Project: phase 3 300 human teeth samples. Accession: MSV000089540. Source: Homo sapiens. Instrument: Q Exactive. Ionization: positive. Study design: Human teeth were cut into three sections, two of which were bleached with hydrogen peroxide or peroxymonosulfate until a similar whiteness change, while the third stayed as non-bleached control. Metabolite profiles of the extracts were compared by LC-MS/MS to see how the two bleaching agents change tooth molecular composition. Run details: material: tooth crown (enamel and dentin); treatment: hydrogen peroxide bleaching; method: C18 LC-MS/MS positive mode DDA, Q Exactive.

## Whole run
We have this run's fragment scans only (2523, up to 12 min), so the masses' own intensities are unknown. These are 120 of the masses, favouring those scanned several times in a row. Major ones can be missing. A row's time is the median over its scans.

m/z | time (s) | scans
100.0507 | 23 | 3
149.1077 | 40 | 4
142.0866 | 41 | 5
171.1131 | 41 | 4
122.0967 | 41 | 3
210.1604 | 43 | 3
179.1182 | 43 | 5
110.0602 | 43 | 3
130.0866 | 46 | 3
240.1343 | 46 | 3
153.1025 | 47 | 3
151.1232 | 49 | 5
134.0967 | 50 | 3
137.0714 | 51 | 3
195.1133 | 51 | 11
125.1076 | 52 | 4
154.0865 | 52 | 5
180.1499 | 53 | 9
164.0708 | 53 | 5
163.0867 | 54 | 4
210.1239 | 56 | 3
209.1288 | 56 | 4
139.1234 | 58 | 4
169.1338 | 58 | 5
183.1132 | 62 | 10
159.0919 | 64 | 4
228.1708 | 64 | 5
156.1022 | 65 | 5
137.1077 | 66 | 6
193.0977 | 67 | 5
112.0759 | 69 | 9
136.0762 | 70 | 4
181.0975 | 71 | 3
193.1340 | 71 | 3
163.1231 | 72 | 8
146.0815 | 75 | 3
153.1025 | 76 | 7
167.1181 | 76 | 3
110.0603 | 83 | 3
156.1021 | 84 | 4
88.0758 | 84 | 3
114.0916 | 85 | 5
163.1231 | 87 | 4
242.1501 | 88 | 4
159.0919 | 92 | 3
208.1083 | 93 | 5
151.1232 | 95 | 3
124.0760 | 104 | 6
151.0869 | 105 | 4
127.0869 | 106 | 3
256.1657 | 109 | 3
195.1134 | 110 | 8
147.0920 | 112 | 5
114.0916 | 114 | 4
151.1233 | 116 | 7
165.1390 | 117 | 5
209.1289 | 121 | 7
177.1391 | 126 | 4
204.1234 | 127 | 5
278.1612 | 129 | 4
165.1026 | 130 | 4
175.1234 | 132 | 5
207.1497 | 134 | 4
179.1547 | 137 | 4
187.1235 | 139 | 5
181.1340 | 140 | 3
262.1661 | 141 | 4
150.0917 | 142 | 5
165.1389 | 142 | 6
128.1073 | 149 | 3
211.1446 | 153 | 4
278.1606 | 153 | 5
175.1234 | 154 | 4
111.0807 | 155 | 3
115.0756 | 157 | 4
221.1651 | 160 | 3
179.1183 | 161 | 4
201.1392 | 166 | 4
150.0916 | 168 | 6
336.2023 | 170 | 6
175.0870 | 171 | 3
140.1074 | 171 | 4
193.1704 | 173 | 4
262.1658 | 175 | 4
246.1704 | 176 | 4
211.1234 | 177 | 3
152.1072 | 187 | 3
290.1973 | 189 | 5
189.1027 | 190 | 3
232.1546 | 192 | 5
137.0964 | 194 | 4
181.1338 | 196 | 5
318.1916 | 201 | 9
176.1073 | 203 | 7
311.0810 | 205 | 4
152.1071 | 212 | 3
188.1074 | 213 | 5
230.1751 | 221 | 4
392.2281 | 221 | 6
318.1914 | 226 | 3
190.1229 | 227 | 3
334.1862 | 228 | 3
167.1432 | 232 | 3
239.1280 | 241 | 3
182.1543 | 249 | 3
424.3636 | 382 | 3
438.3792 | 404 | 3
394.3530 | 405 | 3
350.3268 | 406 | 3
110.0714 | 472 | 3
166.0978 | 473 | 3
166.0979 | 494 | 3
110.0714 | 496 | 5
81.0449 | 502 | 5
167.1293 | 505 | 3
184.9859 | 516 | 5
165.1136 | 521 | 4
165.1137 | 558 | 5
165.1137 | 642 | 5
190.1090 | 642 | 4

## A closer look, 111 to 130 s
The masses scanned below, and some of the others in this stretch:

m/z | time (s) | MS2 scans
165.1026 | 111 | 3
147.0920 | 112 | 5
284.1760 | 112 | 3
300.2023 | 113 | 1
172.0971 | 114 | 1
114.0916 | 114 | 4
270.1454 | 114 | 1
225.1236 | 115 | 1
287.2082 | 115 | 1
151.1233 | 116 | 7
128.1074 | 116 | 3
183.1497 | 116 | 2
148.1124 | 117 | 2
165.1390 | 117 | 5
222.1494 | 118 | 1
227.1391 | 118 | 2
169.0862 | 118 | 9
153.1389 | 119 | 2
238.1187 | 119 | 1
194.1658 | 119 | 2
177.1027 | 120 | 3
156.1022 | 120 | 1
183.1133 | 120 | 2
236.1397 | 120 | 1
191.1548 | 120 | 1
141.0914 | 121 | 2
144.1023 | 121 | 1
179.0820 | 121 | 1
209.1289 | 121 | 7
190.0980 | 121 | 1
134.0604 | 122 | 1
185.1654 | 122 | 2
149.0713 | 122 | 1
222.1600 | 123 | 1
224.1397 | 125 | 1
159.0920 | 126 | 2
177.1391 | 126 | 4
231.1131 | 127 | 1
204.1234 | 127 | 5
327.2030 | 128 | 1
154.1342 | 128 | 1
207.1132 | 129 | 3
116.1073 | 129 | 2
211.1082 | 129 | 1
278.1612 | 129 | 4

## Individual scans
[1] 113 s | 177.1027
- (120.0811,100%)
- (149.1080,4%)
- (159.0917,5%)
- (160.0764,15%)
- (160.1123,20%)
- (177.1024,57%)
Ion formula C10H13N2O+; adduct and structure open. (p = 0.99).
Annotated peaks:
- 120.0811 = C8H10N+ (C2H3NO lost)
- 149.1080 = C9H13N2+ (CO lost)
- 159.0917 = C10H11N2+ (H2O lost)
- 160.0764 = C10H10NO+ (NH3 lost)
- 177.1024 = C10H13N2O+ (precursor)

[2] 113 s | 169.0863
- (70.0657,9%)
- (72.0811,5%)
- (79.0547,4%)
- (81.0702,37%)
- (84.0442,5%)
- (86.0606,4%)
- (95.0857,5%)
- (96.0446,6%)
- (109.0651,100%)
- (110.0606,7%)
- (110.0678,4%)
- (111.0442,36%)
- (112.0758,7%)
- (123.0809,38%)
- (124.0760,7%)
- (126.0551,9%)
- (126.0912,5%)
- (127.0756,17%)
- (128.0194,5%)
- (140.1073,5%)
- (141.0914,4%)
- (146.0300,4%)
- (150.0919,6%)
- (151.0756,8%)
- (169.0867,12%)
Likely formula C9H12O3 ([M+H]+, ion C9H13O3+). (p = 0.92).
Ranked candidates for C9H12O3 [M+H]+:
- 3-methyl-2-(3-oxobutyl)-2H-furan-5-one, CC(=O)CCC1OC(=O)C=C1C 22%
- 3,5-dimethyl-5-(2-oxopropyl)furan-2-one, CC(=O)CC1(C)C=C(C)C(=O)O1 10%
- CC(=O)CCC1=C(C)COC1=O (in silico) 5%
- something else 63%
Annotated peaks:
- 79.0547 = C6H7+ (C3H6O3 lost)
- 81.0702 = C6H9+ (C3H4O3 lost)
- 95.0857 = C7H11+ (C2H2O3 lost)
- 109.0651 = C7H9O+ (C2H4O2 lost)
- 111.0442 = C6H7O2+ (C3H6O lost)
- 123.0809 = C8H11O+ (CH2O2 lost)
- 127.0756 = C7H11O2+ (C2H2O lost)
- 141.0914 = C8H13O2+ (CO lost)
- 151.0756 = C9H11O2+ (H2O lost)
- 169.0867 = C9H13O3+ (precursor)

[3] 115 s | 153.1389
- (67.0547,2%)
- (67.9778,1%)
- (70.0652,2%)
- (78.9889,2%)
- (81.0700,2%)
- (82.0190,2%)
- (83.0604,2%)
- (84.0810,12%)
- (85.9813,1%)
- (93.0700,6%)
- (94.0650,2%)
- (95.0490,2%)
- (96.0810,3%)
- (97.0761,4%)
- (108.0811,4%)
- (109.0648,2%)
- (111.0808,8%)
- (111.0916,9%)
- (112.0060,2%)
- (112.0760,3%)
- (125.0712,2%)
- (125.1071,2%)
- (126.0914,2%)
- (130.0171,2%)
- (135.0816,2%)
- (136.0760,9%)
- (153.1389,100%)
Ion formula C9H17N2+; adduct and structure open. (p = 0.96).
Annotated peaks:
- 67.0547 = C5H7+ (C4H10N2 lost)
- 70.0652 = C4H8N+ (C5H9N lost)
- 81.0700 = C6H9+ (C3H8N2 lost)
- 83.0604 = C4H7N2+ (C5H10 lost)
- 84.0810 = C5H10N+ (C4H7N lost)
- 93.0700 = C7H9+ (C2H8N2 lost)
- 94.0650 = C6H8N+ (C3H9N lost)
- 96.0810 = C6H10N+ (C3H7N lost)
- 97.0761 = C5H9N2+ (C4H8 lost)
- 108.0811 = C7H10N+ (C2H7N lost)
- 111.0916 = C6H11N2+ (C3H6 lost)
- 125.1071 = C7H13N2+ (C2H4 lost)
- 153.1389 = C9H17N2+ (precursor)

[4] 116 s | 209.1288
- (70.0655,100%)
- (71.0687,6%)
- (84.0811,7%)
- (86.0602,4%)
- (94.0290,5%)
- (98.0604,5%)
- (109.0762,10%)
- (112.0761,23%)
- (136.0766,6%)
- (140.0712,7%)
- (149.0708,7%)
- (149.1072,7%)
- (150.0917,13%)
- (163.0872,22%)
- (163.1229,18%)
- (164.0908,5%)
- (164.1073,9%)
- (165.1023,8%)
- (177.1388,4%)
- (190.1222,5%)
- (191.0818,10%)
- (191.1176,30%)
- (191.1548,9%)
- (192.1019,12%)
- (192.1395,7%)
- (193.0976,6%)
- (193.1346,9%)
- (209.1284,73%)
Ion formula C11H17N2O2+; adduct and structure open. (p = 0.97).
Annotated peaks:
- 70.0655 = C4H8N+ (C7H9NO2 lost)
- 84.0811 = C5H10N+ (C6H7NO2 lost)
- 86.0602 = C4H8NO+ (C7H9NO lost)
- 94.0290 = C5H4NO+ (C6H13NO lost)
- 98.0604 = C5H8NO+ (C6H9NO lost)
- 109.0762 = C6H9N2+ (C5H8O2 lost)
- 112.0761 = C6H10NO+ (C5H7NO lost)
- 136.0766 = C8H10NO+ (C3H7NO lost)
- 140.0712 = C7H10NO2+ (C4H7N lost)
- 149.0708 = C8H9N2O+ (C3H8O lost)
- 149.1072 = C9H13N2+ (C2H4O2 lost)
- 150.0917 = C9H12NO+ (C2H5NO lost)
- 163.0872 = C9H11N2O+ (C2H6O lost)
- 163.1229 = C10H15N2+ (CH2O2 lost)
- 164.1073 = C10H14NO+ (CH3NO lost)
- 165.1023 = C9H13N2O+ (C2H4O lost)
- 191.1176 = C11H15N2O+ (H2O lost)
- 192.1019 = C11H14NO2+ (NH3 lost)
- 193.0976 = C10H13N2O2+ (CH4 lost)
- 209.1284 = C11H17N2O2+ (precursor)

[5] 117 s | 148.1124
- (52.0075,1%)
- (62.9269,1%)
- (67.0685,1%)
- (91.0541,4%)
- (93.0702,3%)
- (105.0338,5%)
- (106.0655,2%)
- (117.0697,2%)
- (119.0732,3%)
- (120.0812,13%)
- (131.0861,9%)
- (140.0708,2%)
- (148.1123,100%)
Ion formula C10H14N+; adduct and structure open. (p = 1.00).
Annotated peaks:
- 91.0541 = C7H7+ (C3H7N lost)
- 93.0702 = C7H9+ (C3H5N lost)
- 106.0655 = C7H8N+ (C3H6 lost)
- 117.0697 = C9H9+ (CH5N lost)
- 119.0732 = C8H9N+•
- 120.0812 = C8H10N+ (C2H4 lost)
- 131.0861 = C10H11+ (NH3 lost)
- 148.1123 = C10H14N+ (precursor)

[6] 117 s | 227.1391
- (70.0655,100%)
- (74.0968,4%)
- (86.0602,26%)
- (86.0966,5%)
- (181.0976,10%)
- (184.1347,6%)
Likely formula C11H18N2O3 ([M+H]+, ion C11H19N2O3+). (p = 0.92). Class: Carboxylic acids and derivatives.
Annotated peaks:
- 70.0655 = C4H8N+ (C7H11NO3 lost)
- 74.0968 = C4H12N+ (C7H7NO3 lost)
- 86.0602 = C4H8NO+ (C7H11NO2 lost)
- 86.0966 = C5H12N+ (C6H7NO3 lost)
- 181.0976 = C9H13N2O2+ (C2H6O lost)

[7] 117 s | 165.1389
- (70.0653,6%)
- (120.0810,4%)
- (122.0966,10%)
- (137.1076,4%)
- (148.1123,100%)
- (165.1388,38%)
Ion formula C10H17N2+; adduct and structure open. (p = 1.00).
Annotated peaks:
- 70.0653 = C4H8N+ (C6H9N lost)
- 120.0810 = C8H10N+ (C2H7N lost)
- 122.0966 = C8H12N+ (C2H5N lost)
- 137.1076 = C8H13N2+ (C2H4 lost)
- 148.1123 = C10H14N+ (NH3 lost)
- 165.1388 = C10H17N2+ (precursor)

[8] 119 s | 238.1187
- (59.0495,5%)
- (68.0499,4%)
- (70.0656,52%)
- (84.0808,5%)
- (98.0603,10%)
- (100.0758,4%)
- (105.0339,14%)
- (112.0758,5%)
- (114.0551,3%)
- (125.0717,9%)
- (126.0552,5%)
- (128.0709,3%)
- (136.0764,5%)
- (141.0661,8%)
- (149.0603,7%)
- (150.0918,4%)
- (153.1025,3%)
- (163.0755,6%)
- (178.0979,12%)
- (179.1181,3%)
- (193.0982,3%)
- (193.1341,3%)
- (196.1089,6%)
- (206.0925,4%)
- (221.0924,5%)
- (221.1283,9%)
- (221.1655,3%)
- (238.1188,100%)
Ion formula C11H16N3O3+; adduct and structure open. (p = 0.97).
Annotated peaks:
- 59.0495 = C3H7O+ (C8H9N3O2 lost)
- 68.0499 = C4H6N+ (C7H10N2O3 lost)
- 70.0656 = C4H8N+ (C7H8N2O3 lost)
- 84.0808 = C5H10N+ (C6H6N2O3 lost)
- 98.0603 = C5H8NO+ (C6H8N2O2 lost)
- 100.0758 = C5H10NO+ (C6H6N2O2 lost)
- 105.0339 = C7H5O+ (C4H11N3O2 lost)
- 112.0758 = C6H10NO+ (C5H6N2O2 lost)
- 114.0551 = C5H8NO2+ (C6H8N2O lost)
- 125.0717 = C6H9N2O+ (C5H7NO2 lost)
- 126.0552 = C6H8NO2+ (C5H8N2O lost)
- 128.0709 = C6H10NO2+ (C5H6N2O lost)
- 136.0764 = C8H10NO+ (C3H6N2O2 lost)
- 141.0661 = C6H9N2O2+ (C5H7NO lost)
- 149.0603 = C9H9O2+ (C2H7N3O lost)
- 150.0918 = C9H12NO+ (C2H4N2O2 lost)
- 153.1025 = C8H13N2O+ (C3H3NO2 lost)
- 163.0755 = C10H11O2+ (CH5N3O lost)
- 178.0979 = C9H12N3O+ (C2H4O2 lost)
- 179.1181 = C10H15N2O+ (CHNO2 lost)
- 193.0982 = C10H13N2O2+ (CH3NO lost)
- 196.1089 = C9H14N3O2+ (C2H2O lost)
- 206.0925 = C10H12N3O2+ (CH4O lost)
- 221.0924 = C11H13N2O3+ (NH3 lost)
- 238.1188 = C11H16N3O3+ (precursor)

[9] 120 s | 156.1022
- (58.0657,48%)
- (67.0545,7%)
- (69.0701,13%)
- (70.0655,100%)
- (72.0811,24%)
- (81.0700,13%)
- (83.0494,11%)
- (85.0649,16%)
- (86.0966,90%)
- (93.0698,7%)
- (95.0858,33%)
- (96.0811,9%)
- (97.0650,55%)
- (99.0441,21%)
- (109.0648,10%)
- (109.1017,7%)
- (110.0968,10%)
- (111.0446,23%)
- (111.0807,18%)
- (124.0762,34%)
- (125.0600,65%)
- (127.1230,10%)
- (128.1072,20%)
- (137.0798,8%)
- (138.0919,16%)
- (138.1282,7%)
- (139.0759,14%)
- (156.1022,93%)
Ion formula C8H14NO2+; adduct and structure open. (p = 1.00).
Annotated peaks:
- 58.0657 = C3H8N+ (C5H6O2 lost)
- 67.0545 = C5H7+ (C3H7NO2 lost)
- 69.0701 = C5H9+ (C3H5NO2 lost)
- 70.0655 = C4H8N+ (C4H6O2 lost)
- 72.0811 = C4H10N+ (C4H4O2 lost)
- 81.0700 = C6H9+ (C2H5NO2 lost)
- 83.0494 = C5H7O+ (C3H7NO lost)
- 85.0649 = C5H9O+ (C3H5NO lost)
- 86.0966 = C5H12N+ (C3H2O2 lost)
- 93.0698 = C7H9+ (CH5NO2 lost)
- 95.0858 = C7H11+ (CH3NO2 lost)
- 96.0811 = C6H10N+ (C2H4O2 lost)
- 97.0650 = C6H9O+ (C2H5NO lost)
- 99.0441 = C5H7O2+ (C3H7N lost)
- 109.0648 = C7H9O+ (CH5NO lost)
- 110.0968 = C7H12N+ (CH2O2 lost)
- 111.0446 = C6H7O2+ (C2H7N lost)
- 111.0807 = C7H11O+ (CH3NO lost)
- 124.0762 = C7H10NO+ (CH4O lost)
- 125.0600 = C7H9O2+ (CH5N lost)
- 128.1072 = C7H14NO+ (CO lost)
- 138.0919 = C8H12NO+ (H2O lost)
- 139.0759 = C8H11O2+ (NH3 lost)
- 156.1022 = C8H14NO2+ (precursor)

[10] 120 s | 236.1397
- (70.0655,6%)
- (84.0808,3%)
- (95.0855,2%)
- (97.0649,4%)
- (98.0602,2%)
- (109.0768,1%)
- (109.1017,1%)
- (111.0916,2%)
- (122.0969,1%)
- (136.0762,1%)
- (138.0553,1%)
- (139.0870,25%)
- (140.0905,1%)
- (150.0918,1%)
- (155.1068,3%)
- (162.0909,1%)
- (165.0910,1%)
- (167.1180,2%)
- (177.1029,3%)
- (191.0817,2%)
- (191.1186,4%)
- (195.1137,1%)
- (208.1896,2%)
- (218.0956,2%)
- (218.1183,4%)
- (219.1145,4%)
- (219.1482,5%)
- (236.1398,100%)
Ion formula C12H18N3O2+; adduct and structure open. (p = 0.98).
Annotated peaks:
- 70.0655 = C4H8N+ (C8H10N2O2 lost)
- 84.0808 = C5H10N+ (C7H8N2O2 lost)
- 95.0855 = C7H11+ (C5H7N3O2 lost)
- 97.0649 = C6H9O+ (C6H9N3O lost)
- 98.0602 = C5H8NO+ (C7H10N2O lost)
- 109.0768 = C6H9N2+ (C6H9NO2 lost)
- 109.1017 = C8H13+ (C4H5N3O2 lost)
- 111.0916 = C6H11N2+ (C6H7NO2 lost)
- 122.0969 = C8H12N+ (C4H6N2O2 lost)
- 136.0762 = C8H10NO+ (C4H8N2O lost)
- 138.0553 = C7H8NO2+ (C5H10N2 lost)
- 139.0870 = C7H11N2O+ (C5H7NO lost)
- 150.0918 = C9H12NO+ (C3H6N2O lost)
- 155.1068 = C9H15O2+ (C3H3N3 lost)
- 162.0909 = C10H12NO+ (C2H6N2O lost)
- 165.0910 = C10H13O2+ (C2H5N3 lost)
- 167.1180 = C9H15N2O+ (C3H3NO lost)
- 177.1029 = C10H13N2O+ (C2H5NO lost)
- 191.0817 = C10H11N2O2+ (C2H7N lost)
- 191.1186 = C11H15N2O+ (CH3NO lost)
- 195.1137 = C10H15N2O2+ (C2H3N lost)
- 236.1398 = C12H18N3O2+ (precursor)

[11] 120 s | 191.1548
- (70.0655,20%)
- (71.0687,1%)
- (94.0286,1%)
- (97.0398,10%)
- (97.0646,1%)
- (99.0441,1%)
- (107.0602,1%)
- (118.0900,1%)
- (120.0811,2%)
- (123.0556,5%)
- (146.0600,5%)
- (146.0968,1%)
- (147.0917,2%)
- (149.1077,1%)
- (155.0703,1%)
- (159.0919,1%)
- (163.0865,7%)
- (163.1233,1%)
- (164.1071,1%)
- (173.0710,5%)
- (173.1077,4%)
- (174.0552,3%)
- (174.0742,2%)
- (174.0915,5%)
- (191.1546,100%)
Best ion formula, uncertain: C12H19N2+. This scan alone may not settle the call.

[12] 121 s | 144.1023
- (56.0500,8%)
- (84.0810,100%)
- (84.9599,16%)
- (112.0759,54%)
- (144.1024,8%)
Ion formula C7H14NO2+; adduct and structure open. (p = 0.99).
Annotated peaks:
- 56.0500 = C3H6N+ (C4H8O2 lost)
- 84.0810 = C5H10N+ (C2H4O2 lost)
- 112.0759 = C6H10NO+ (CH4O lost)
- 144.1024 = C7H14NO2+ (precursor)

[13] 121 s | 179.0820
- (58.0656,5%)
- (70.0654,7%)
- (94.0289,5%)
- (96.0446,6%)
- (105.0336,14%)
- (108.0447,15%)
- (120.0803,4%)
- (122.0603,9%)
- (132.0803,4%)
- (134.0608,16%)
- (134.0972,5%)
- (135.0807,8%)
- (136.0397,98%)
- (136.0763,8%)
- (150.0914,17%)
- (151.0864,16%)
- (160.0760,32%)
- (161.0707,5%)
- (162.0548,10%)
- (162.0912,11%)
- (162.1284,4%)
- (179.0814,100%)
Best ion formula, uncertain: C9H11N2O2+. (p = 0.72).
Annotated peaks:
- 58.0656 = C3H8N+ (C6H3NO2 lost)
- 70.0654 = C4H8N+ (C5H3NO2 lost)
- 94.0289 = C5H4NO+ (C4H7NO lost)
- 96.0446 = C5H6NO+ (C4H5NO lost)
- 105.0336 = C7H5O+ (C2H6N2O lost)
- 108.0447 = C6H6NO+ (C3H5NO lost)
- 120.0803 = C8H10N+ (CHNO2 lost)
- 122.0603 = C7H8NO+ (C2H3NO lost)
- 134.0608 = C8H8NO+ (CH3NO lost)
- 136.0397 = C7H6NO2+ (C2H5N lost)
- 136.0763 = C8H10NO+ (HNCO lost)
- 151.0864 = C8H11N2O+ (CO lost)
- 161.0707 = C9H9N2O+ (H2O lost)
- 162.0548 = C9H8NO2+ (NH3 lost)
- 179.0814 = C9H11N2O2+ (precursor)

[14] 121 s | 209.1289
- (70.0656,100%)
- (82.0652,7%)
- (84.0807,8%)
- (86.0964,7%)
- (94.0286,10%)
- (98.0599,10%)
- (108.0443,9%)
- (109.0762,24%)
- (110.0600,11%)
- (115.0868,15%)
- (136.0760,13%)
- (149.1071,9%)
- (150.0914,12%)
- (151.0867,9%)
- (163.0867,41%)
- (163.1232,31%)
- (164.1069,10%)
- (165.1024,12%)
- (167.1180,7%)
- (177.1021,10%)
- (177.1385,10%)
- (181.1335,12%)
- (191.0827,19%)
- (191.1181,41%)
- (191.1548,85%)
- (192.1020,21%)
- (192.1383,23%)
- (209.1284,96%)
Ion formula C11H17N2O2+; adduct and structure open. (p = 0.97).
Annotated peaks:
- 70.0656 = C4H8N+ (C7H9NO2 lost)
- 82.0652 = C5H8N+ (C6H9NO2 lost)
- 84.0807 = C5H10N+ (C6H7NO2 lost)
- 86.0964 = C5H12N+ (C6H5NO2 lost)
- 94.0286 = C5H4NO+ (C6H13NO lost)
- 98.0599 = C5H8NO+ (C6H9NO lost)
- 108.0443 = C6H6NO+ (C5H11NO lost)
- 109.0762 = C6H9N2+ (C5H8O2 lost)
- 110.0600 = C6H8NO+ (C5H9NO lost)
- 115.0868 = C5H11N2O+ (C6H6O lost)
- 136.0760 = C8H10NO+ (C3H7NO lost)
- 149.1071 = C9H13N2+ (C2H4O2 lost)
- 150.0914 = C9H12NO+ (C2H5NO lost)
- 151.0867 = C8H11N2O+ (C3H6O lost)
- 163.0867 = C9H11N2O+ (C2H6O lost)
- 163.1232 = C10H15N2+ (CH2O2 lost)
- 164.1069 = C10H14NO+ (CH3NO lost)
- 165.1024 = C9H13N2O+ (C2H4O lost)
- 167.1180 = C9H15N2O+ (C2H2O lost)
- 177.1021 = C10H13N2O+ (CH4O lost)
- 181.1335 = C10H17N2O+ (CO lost)
- 191.1181 = C11H15N2O+ (H2O lost)
- 192.1020 = C11H14NO2+ (NH3 lost)
- 209.1284 = C11H17N2O2+ (precursor)

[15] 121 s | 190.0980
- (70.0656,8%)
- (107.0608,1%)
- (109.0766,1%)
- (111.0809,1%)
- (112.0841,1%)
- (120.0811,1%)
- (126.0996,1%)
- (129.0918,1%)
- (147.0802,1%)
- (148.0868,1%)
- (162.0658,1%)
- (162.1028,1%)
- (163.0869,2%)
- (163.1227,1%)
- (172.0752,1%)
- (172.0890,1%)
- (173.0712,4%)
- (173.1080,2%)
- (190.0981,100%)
Best ion formula, uncertain: C10H12N3O+. (p = 0.72).
Annotated peaks:
- 70.0656 = C4H8N+ (C6H4N2O lost)
- 107.0608 = C6H7N2+ (C4H5NO lost)
- 109.0766 = C6H9N2+ (C4H3NO lost)
- 120.0811 = C8H10N+ (C2H2N2O lost)
- 148.0868 = C8H10N3+ (C2H2O lost)
- 162.0658 = C8H8N3O+ (C2H4 lost)
- 162.1028 = C9H12N3+ (CO lost)
- 163.0869 = C9H11N2O+ (HCN lost)
- 173.0712 = C10H9N2O+ (NH3 lost)
- 190.0981 = C10H12N3O+ (precursor)

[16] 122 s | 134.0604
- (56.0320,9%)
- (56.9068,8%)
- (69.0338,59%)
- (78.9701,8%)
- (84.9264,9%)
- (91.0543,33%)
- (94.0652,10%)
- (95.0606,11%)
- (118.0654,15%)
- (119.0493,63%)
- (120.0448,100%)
Ion formula C8H8NO+; adduct and structure open. (p = 0.96).
Annotated peaks:
- 69.0338 = C4H5O+ (C4H3N lost)
- 91.0543 = C7H7+ (HNCO lost)
- 120.0448 = C7H6NO+ (CH2 lost)

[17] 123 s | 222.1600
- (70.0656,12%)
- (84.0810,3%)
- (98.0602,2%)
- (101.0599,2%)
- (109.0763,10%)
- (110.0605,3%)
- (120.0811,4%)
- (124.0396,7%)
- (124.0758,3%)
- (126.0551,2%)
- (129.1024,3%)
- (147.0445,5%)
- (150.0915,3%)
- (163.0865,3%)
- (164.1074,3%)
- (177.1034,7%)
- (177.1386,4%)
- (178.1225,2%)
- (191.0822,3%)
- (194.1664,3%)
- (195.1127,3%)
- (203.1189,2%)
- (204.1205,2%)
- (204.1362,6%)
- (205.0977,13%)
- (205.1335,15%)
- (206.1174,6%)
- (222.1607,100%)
Ion formula C12H20N3O+; adduct and structure open. (p = 0.91).
Annotated peaks:
- 70.0656 = C4H8N+ (C8H12N2O lost)
- 84.0810 = C5H10N+ (C7H10N2O lost)
- 98.0602 = C5H8NO+ (C7H12N2 lost)
- 109.0763 = C6H9N2+ (C6H11NO lost)
- 110.0605 = C6H8NO+ (C6H12N2 lost)
- 120.0811 = C8H10N+ (C4H10N2O lost)
- 124.0758 = C7H10NO+ (C5H10N2 lost)
- 129.1024 = C6H13N2O+ (C6H7N lost)
- 150.0915 = C9H12NO+ (C3H8N2 lost)
- 163.0865 = C9H11N2O+ (C3H9N lost)
- 164.1074 = C10H14NO+ (C2H6N2 lost)
- 177.1034 = C10H13N2O+ (C2H7N lost)
- 177.1386 = C11H17N2+ (CH3NO lost)
- 178.1225 = C11H16NO+ (CH4N2 lost)
- 194.1664 = C11H20N3+ (CO lost)
- 205.1335 = C12H17N2O+ (NH3 lost)
- 222.1607 = C12H20N3O+ (precursor)

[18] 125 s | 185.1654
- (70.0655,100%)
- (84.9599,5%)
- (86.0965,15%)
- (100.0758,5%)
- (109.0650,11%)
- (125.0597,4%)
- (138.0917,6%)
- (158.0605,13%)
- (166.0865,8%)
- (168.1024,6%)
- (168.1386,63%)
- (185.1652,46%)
Ion formula C10H21N2O+; adduct and structure open. (p = 0.97).
Annotated peaks:
- 70.0655 = C4H8N+ (C6H13NO lost)
- 86.0965 = C5H12N+ (C5H9NO lost)
- 100.0758 = C5H10NO+ (C5H11N lost)
- 168.1386 = C10H18NO+ (NH3 lost)
- 185.1652 = C10H21N2O+ (precursor)

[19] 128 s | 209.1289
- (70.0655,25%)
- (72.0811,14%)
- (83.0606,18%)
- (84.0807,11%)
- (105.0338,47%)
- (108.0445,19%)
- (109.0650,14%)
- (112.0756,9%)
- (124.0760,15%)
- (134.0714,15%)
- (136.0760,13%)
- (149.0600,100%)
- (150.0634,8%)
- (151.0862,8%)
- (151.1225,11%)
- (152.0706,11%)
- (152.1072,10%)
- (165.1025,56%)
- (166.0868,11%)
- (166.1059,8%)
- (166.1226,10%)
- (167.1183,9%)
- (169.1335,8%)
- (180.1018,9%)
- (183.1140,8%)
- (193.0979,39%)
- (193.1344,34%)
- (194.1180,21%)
Ion formula C11H17N2O2+; adduct and structure open. This scan alone may not settle the call. (p = 0.90).
Annotated peaks:
- 70.0655 = C4H8N+ (C7H9NO2 lost)
- 72.0811 = C4H10N+ (C7H7NO2 lost)
- 83.0606 = C4H7N2+ (C7H10O2 lost)
- 84.0807 = C5H10N+ (C6H7NO2 lost)
- 105.0338 = C7H5O+ (C4H12N2O lost)
- 108.0445 = C6H6NO+ (C5H11NO lost)
- 109.0650 = C7H9O+ (C4H8N2O lost)
- 112.0756 = C6H10NO+ (C5H7NO lost)
- 124.0760 = C7H10NO+ (C4H7NO lost)
- 136.0760 = C8H10NO+ (C3H7NO lost)
- 149.0600 = C9H9O2+ (C2H8N2 lost)
- 151.0862 = C8H11N2O+ (C3H6O lost)
- 151.1225 = C9H15N2+ (C2H2O2 lost)
- 152.0706 = C8H10NO2+ (C3H7N lost)
- 152.1072 = C9H14NO+ (C2H3NO lost)
- 165.1025 = C9H13N2O+ (C2H4O lost)
- 166.0868 = C9H12NO2+ (C2H5N lost)
- 166.1226 = C10H16NO+ (HNCO lost)
- 167.1183 = C9H15N2O+ (C2H2O lost)
- 180.1018 = C10H14NO2+ (CH3N lost)
- 183.1140 = C9H15N2O2+ (C2H2 lost)
- 193.0979 = C10H13N2O2+ (CH4 lost)

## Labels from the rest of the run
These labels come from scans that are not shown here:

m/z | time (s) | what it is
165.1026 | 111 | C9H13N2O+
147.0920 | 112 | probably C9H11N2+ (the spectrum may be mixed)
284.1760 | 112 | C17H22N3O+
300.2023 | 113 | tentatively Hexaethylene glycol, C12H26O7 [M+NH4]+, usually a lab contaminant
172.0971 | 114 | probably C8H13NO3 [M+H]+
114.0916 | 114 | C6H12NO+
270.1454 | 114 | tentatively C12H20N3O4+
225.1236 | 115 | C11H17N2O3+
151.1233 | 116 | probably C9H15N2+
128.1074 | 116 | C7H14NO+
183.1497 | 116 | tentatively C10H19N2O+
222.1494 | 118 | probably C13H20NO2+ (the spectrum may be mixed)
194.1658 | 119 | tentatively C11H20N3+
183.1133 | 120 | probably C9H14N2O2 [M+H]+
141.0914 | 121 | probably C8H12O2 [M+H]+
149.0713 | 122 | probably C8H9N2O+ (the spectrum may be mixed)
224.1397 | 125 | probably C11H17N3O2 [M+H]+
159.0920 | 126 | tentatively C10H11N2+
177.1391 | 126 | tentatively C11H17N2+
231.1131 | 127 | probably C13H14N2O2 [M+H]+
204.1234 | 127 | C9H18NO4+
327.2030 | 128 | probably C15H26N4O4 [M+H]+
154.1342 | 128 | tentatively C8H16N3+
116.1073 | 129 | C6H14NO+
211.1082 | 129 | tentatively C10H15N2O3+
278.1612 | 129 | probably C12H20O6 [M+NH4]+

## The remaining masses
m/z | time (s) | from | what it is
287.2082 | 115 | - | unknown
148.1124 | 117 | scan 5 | C10H14N+
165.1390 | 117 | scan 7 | C10H17N2+
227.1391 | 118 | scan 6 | probably C11H18N2O3 [M+H]+
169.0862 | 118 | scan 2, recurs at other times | probably C9H12O3 [M+H]+ (perhaps background, or a peak's tail)
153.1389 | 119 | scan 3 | C9H17N2+
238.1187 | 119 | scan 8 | C11H16N3O3+
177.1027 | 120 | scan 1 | C10H13N2O+
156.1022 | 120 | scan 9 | C8H14NO2+
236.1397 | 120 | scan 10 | C12H18N3O2+
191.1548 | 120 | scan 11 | tentatively C12H19N2+
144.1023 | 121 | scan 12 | C7H14NO2+
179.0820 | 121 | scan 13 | tentatively C9H11N2O2+
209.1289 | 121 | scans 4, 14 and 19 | C11H17N2O2+
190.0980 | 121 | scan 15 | tentatively C10H12N3O+
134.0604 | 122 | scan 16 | C8H8NO+
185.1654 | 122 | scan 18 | C10H21N2O+
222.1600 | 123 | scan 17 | C12H20N3O+
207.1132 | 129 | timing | probably [M+H-NH3]+ of the molecule that gives 224.1397 (C11H17N3O2)

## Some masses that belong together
- At 125 s, 2 masses probably come from one molecule, C11H17N3O2: 224.1397 [M+H]+ and 207.1132 [M+H-NH3]+.